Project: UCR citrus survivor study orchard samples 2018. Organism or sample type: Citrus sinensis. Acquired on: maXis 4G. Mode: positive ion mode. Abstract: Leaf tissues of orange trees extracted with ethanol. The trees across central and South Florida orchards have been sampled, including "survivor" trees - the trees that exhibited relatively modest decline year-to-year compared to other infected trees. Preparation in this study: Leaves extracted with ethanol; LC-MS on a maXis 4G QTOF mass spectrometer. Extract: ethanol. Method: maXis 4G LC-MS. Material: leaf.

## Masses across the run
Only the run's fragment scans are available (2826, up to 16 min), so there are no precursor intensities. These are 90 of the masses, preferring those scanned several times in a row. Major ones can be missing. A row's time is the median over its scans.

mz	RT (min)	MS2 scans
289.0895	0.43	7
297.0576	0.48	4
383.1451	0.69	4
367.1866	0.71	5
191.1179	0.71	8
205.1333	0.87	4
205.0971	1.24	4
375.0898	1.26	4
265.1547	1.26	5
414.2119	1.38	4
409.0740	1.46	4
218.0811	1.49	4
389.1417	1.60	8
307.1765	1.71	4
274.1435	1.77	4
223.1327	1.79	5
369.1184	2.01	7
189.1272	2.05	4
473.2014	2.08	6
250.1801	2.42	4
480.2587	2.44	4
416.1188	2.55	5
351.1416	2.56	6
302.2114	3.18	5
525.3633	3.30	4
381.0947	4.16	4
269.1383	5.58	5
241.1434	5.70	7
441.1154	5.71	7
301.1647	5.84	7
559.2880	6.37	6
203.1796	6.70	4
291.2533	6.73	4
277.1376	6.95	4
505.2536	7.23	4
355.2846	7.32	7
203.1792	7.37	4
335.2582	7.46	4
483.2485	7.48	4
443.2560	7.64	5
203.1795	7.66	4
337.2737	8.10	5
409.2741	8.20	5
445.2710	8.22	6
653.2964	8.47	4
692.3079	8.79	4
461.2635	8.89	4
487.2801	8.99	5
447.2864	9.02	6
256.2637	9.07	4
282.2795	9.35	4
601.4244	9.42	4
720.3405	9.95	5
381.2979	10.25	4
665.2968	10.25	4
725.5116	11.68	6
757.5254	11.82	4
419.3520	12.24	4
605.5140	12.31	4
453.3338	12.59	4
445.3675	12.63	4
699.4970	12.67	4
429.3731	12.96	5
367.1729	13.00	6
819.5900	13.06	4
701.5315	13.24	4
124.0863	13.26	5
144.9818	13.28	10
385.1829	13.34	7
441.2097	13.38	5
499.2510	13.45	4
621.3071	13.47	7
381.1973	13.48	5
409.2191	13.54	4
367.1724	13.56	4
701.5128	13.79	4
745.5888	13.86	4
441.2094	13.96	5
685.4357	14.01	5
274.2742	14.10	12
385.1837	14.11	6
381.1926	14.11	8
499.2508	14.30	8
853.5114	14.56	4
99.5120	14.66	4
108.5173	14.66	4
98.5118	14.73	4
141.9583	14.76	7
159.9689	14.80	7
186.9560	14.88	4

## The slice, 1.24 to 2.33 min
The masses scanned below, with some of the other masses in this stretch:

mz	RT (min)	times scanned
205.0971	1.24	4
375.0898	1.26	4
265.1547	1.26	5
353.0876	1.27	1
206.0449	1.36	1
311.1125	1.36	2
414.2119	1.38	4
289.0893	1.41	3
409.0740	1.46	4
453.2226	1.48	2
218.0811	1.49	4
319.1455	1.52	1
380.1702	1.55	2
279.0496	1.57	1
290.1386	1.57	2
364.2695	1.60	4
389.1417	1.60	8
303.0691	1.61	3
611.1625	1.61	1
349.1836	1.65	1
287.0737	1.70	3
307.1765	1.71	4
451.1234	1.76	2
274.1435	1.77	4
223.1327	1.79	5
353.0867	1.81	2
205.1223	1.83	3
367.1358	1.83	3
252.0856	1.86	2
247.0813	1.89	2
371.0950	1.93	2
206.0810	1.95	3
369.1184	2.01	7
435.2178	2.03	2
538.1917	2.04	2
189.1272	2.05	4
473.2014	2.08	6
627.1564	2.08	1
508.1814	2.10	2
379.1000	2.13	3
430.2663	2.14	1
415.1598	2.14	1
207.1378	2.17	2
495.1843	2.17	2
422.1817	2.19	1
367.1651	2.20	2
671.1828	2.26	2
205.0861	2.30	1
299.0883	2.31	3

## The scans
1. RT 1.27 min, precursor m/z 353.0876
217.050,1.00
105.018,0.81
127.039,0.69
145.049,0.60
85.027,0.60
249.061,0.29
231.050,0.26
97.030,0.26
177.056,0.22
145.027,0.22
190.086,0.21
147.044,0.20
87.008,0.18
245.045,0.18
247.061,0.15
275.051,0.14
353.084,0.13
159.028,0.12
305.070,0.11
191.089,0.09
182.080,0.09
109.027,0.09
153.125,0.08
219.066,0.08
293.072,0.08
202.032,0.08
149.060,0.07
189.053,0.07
Tentative composition C16H17O9+. (p = 0.74).
Peaks:
m/z 353.084 precursor
m/z 249.061 C9H13O8+
m/z 247.061 C13H11O5+
m/z 231.050 C9H11O7+
m/z 217.050 C12H9O4+
m/z 159.028 C6H7O5+
m/z 149.060 C9H9O2+
m/z 147.044 C9H7O2+
m/z 145.049 C6H9O4+
m/z 145.027 C9H5O2+
m/z 127.039 C6H7O3+
m/z 109.027 C6H5O2+
m/z 105.018 C3H5O4+
m/z 87.008 C3H3O3+
m/z 85.027 C4H5O2+

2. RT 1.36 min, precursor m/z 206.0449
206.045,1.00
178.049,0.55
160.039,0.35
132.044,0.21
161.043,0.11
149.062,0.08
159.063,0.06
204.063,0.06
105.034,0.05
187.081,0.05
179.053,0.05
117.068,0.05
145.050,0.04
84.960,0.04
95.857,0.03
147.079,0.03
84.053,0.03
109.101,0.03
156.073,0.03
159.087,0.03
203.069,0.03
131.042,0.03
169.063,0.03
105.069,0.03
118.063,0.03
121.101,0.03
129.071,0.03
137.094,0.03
Ion formula C10H8NO4+; adduct and structure open. (p = 1.00).
Candidates for C10H7NO4 [M+H]+, with the chance of each:
xanthurenic acid, O=C(O)c1cc(O)c2cccc(O)c2n1: 0.26
6-hydroxykynurenic acid, O=C(O)c1cc(=O)c2cc(O)ccc2[nH]1: 0.10
other: 0.64
Peaks:
m/z 206.045 precursor
m/z 178.049 C9H8NO3+
m/z 160.039 C9H6NO2+
m/z 132.044 C8H6NO+
m/z 105.034 C7H5O+

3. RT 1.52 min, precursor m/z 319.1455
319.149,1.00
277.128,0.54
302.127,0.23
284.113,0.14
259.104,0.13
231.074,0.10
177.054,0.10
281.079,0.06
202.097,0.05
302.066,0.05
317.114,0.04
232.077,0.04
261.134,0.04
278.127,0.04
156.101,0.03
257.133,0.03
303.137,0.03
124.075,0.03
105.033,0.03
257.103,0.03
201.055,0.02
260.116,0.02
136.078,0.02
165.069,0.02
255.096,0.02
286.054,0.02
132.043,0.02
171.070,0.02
Fragments with one fitting formula: 124.075 C7H10NO+, 105.033 C7H5O+.

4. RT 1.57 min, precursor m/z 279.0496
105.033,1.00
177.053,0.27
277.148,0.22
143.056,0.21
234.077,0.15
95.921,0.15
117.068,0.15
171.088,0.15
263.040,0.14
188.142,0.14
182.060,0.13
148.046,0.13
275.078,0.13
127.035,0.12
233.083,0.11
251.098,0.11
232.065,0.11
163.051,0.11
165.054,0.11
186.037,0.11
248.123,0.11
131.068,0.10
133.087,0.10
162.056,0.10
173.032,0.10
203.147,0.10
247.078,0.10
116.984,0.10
Tentative composition C13H11O7+. This scan alone may not settle the call. Some main peaks are unassigned, so the spectrum may be mixed.

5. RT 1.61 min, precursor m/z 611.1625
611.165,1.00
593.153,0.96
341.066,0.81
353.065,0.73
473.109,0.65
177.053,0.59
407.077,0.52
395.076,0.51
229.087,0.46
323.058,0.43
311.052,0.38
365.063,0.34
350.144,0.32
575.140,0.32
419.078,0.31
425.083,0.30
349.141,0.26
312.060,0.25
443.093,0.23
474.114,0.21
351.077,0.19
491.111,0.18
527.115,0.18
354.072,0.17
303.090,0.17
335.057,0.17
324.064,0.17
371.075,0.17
C26H24FN8O9+ fits the precursor's mass; [M+H]+ of C26H23FN8O9. Structure not assigned.
Peaks:
m/z 611.165 precursor
m/z 593.153 C26H22FN8O8+
m/z 575.140 C26H21N7O9+•
m/z 491.111 C23H16FN6O6+
m/z 443.093 C18H15N6O8+
m/z 419.078 C21H12FN4O5+
m/z 350.144 C13H18N8O4+•
m/z 229.087 C11H14FO4+

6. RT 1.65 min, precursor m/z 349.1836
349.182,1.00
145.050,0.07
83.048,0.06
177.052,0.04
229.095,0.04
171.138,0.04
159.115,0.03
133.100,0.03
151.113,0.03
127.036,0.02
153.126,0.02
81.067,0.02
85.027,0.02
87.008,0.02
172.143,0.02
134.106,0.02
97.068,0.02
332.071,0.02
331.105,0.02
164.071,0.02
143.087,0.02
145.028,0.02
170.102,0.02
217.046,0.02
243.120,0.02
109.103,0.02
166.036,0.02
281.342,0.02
Fragments with one fitting formula: 171.138 C10H19O2+, 87.008 C3H3O3+.

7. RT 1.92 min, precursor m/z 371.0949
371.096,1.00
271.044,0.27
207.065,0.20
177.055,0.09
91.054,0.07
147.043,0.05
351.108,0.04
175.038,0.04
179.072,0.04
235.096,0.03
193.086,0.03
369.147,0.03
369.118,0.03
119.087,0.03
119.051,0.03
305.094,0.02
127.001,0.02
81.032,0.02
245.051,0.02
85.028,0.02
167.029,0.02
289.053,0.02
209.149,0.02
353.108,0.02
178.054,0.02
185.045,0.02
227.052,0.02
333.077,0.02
Tentative composition C14H20NaO10+. (p = 0.57).
Peaks:
m/z 371.096 precursor
m/z 289.053 C9H14NaO9+
m/z 271.044 C11H11O8+
m/z 235.096 C13H15O4+
m/z 227.052 C8H12NaO6+
m/z 207.065 C11H11O4+
m/z 193.086 C11H13O3+
m/z 185.045 C8H9O5+
m/z 177.055 C10H9O3+
m/z 175.038 C10H7O3+
m/z 127.001 C3H4NaO4+
m/z 91.054 C7H7+
m/z 85.028 C4H5O2+

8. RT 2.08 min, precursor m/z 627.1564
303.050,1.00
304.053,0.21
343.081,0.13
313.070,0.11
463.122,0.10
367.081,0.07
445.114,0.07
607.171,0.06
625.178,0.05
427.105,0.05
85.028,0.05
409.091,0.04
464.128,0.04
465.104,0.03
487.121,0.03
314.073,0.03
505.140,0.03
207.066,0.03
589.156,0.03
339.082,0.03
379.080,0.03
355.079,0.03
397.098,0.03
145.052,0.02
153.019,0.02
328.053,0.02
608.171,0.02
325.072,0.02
Ion formula C27H31O17+; adduct and structure open. (p = 1.00). Class: Flavonoids.
Peaks:
m/z 463.122 C22H23O11+
m/z 367.081 C20H15O7+
m/z 343.081 C18H15O7+
m/z 313.070 C17H13O6+
m/z 303.050 C15H11O7+
m/z 85.028 C4H5O2+

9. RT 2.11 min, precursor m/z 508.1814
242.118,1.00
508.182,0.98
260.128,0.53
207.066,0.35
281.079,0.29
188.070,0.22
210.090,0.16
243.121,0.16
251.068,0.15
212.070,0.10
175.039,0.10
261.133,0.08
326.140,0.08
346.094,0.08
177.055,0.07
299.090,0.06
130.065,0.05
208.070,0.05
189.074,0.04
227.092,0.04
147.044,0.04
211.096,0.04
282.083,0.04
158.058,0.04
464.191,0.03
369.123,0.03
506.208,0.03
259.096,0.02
Tentative composition C24H30NO11+. (p = 0.55).
Peaks:
m/z 508.182 precursor
m/z 260.128 C15H18NO3+
m/z 242.118 C15H16NO2+
m/z 212.070 C13H10NO2+
m/z 210.090 C14H12NO+
m/z 207.066 C11H11O4+
m/z 188.070 C11H10NO2+
m/z 177.055 C10H9O3+
m/z 175.039 C10H7O3+
m/z 130.065 C9H8N+

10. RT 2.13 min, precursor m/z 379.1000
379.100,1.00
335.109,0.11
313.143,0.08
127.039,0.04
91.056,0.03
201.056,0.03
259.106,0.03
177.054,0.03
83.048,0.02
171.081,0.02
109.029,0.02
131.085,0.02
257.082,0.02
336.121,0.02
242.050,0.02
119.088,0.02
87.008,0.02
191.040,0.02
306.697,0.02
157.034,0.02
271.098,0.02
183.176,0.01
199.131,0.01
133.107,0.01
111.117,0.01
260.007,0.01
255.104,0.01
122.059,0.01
Ion C16H20NaO9+, likely [M+Na]+ of C16H20O9; structure open.

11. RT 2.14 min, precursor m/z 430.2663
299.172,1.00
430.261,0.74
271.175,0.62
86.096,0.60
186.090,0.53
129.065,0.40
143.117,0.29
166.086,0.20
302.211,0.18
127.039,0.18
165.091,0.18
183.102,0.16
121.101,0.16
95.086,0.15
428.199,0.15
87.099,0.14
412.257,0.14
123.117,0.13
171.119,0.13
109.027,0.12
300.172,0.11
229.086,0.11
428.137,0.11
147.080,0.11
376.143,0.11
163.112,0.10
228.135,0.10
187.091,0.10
Ion C19H36N5O6+, likely [M+H]+ of C19H35N5O6; structure open. (p = 0.94).
Peaks:
m/z 430.261 precursor
m/z 299.172 C15H25NO5+•
m/z 229.086 C14H13O3+
m/z 228.135 C10H18N3O3+
m/z 186.090 C10H10N4+•
m/z 183.102 C10H15O3+
m/z 166.086 C9H12NO2+
m/z 165.091 C10H13O2+
m/z 163.112 C11H15O+
m/z 147.080 C10H11O+
m/z 143.117 C7H15N2O+
m/z 129.065 C5H9N2O2+
m/z 127.039 C6H7O3+
m/z 123.117 C9H15+
m/z 121.101 C9H13+
m/z 109.027 C4H3N3O+•
m/z 95.086 C7H11+
m/z 86.096 C5H12N+

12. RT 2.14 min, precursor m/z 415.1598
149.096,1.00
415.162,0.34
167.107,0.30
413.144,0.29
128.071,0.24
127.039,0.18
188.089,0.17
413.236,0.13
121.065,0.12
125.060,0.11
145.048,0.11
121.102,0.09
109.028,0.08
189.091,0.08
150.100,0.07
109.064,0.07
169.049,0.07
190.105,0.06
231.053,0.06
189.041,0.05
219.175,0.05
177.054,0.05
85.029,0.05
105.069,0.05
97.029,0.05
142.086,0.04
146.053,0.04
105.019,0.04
Ion C19H27O10+, likely [M+H]+ of C19H26O10; structure open. (p = 0.78).
Peaks:
m/z 415.162 precursor
m/z 177.054 C10H9O3+
m/z 169.049 C8H9O4+
m/z 167.107 C10H15O2+
m/z 149.096 C10H13O+
m/z 127.039 C6H7O3+
m/z 125.060 C7H9O2+
m/z 121.102 C9H13+
m/z 121.065 C8H9O+
m/z 109.064 C7H9O+
m/z 109.028 C6H5O2+
m/z 97.029 C5H5O2+
m/z 85.029 C4H5O2+

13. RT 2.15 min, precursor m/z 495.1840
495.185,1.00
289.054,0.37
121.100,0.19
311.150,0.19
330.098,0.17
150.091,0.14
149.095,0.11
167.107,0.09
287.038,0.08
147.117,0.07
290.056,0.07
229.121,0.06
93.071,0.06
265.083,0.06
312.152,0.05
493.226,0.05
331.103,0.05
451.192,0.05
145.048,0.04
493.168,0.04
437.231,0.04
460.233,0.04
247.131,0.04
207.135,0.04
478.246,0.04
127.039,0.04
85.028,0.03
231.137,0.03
Ion C22H32NaO11+, likely [M+Na]+ of C22H32O11; structure open.

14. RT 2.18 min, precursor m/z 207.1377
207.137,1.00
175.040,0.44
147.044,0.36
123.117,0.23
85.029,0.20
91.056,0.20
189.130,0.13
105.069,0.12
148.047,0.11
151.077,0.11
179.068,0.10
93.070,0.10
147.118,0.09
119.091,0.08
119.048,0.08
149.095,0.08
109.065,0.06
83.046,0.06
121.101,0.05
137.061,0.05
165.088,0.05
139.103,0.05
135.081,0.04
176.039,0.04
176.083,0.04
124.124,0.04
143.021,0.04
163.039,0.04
Tentative composition C13H19O2+.

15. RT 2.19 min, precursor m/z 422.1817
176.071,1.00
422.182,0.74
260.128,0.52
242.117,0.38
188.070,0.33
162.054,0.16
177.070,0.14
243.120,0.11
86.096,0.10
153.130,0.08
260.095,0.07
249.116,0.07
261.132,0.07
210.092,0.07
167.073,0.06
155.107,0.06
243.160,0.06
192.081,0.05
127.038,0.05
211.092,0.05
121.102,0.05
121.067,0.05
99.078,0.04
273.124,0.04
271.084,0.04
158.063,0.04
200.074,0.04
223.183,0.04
Ion C21H28NO8+, likely [M+H]+ of C21H27NO8; structure open. (p = 0.85). Class: Quinolines and derivatives. This scan alone may not settle the call.
Peaks:
m/z 422.182 precursor
m/z 260.128 C15H18NO3+
m/z 242.117 C15H16NO2+
m/z 192.081 C14H10N+
m/z 188.070 C11H10NO2+
m/z 177.070 C14H9+
m/z 176.071 C10H10NO2+
m/z 162.054 C9H8NO2+
m/z 155.107 C9H15O2+
m/z 127.038 C6H7O3+
m/z 121.102 C9H13+
m/z 86.096 C5H12N+

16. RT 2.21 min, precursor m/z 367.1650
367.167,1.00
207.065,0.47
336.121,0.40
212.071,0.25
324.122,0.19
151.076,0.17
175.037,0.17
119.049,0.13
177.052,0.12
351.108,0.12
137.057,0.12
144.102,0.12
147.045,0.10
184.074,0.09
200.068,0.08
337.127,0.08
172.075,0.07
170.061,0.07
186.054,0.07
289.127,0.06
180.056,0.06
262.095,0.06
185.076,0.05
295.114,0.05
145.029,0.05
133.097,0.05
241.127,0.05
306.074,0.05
Precursor loses CH5N to 336.121. Fragments with one fitting formula: 144.102 C7H14NO2+, 133.097 C5H13N2O2+.

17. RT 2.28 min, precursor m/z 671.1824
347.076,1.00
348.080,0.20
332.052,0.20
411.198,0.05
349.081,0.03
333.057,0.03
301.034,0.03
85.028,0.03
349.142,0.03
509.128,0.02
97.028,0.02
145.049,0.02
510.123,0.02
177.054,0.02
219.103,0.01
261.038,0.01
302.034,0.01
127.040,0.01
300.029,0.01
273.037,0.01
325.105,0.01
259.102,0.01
Ion C29H35O18+, likely [M+H]+ of C29H34O18; structure open. (p = 0.97). Class: Flavonoids.
Candidates for C29H34O18 [M+H]+, with the chance of each:
COc1cc(-c2oc3cc(O)c(OC)c(O)c3c(=O)c2OC2OC(COC3OC(CO)C(O)C(O)C3O)C(O)C(O)C2O)ccc1O: 0.08
Limocitrin 3-O-sophoroside, COc1cc(-c2oc3c(OC)c(O)cc(O)c3c(=O)c2OC2OC(CO)C(O)C(O)C2OC2OC(CO)C(O)C(O)C2O)ccc1O: 0.03
COc1cc(-c2oc3c(OC)c(O)cc(O)c3c(=O)c2OC2OC(COC3OC(CO)C(O)C(O)C3O)C(O)C(O)C2O)ccc1O (in silico): 0.03
other: 0.86
Peaks:
m/z 347.076 C17H15O8+
m/z 332.052 C16H12O8+•

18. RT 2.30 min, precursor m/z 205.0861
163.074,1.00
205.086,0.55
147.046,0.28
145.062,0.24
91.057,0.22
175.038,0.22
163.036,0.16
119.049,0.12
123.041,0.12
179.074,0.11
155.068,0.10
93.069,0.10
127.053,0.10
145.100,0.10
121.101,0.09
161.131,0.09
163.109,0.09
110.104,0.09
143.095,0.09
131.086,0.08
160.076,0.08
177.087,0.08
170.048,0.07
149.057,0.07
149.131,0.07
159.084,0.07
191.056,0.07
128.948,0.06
Tentative composition C12H13O3+. (p = 0.86).
Peaks:
m/z 205.086 precursor
m/z 175.038 C10H7O3+
m/z 163.074 C10H11O2+
m/z 131.086 C10H11+
m/z 121.101 C9H13+
m/z 119.049 C8H7O+
m/z 93.069 C7H9+

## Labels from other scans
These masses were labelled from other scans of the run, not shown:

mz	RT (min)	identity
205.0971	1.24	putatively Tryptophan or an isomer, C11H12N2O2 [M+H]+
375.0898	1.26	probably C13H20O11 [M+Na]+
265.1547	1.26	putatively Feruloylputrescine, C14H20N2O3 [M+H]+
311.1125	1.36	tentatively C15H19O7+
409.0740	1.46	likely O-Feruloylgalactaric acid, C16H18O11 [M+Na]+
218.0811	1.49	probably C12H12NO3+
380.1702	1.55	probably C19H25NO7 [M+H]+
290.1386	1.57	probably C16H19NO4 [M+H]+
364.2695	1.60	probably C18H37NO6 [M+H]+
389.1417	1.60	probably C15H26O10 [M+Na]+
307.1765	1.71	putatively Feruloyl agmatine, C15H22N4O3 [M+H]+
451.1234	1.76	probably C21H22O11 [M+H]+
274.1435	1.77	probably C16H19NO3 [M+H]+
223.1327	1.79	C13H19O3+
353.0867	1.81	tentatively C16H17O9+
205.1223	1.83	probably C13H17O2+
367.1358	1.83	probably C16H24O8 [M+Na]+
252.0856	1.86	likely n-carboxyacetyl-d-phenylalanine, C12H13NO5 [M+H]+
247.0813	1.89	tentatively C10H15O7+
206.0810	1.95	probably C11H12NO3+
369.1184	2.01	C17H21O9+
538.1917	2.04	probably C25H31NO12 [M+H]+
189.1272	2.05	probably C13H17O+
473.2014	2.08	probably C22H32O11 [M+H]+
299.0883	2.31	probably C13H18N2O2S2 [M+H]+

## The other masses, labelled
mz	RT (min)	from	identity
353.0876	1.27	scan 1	tentatively C16H17O9+
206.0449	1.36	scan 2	C10H8NO4+
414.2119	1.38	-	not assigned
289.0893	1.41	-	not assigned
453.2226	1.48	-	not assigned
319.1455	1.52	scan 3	not assigned
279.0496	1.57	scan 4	tentatively C13H11O7+ (the spectrum may be mixed)
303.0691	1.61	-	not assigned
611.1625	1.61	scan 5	probably C26H23FN8O9 [M+H]+
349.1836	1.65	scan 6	not assigned
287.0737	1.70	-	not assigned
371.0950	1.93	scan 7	tentatively C14H20NaO10+
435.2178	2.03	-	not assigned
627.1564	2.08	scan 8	C27H31O17+
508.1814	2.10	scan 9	tentatively C24H30NO11+
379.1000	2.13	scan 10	probably C16H20O9 [M+Na]+
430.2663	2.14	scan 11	probably C19H35N5O6 [M+H]+
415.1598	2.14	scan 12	probably C19H26O10 [M+H]+
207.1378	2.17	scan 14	tentatively C13H19O2+
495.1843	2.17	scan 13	probably C22H32O11 [M+Na]+
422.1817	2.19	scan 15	probably C21H27NO8 [M+H]+
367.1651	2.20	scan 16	not assigned
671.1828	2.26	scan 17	probably C29H34O18 [M+H]+
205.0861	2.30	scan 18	tentatively C12H13O3+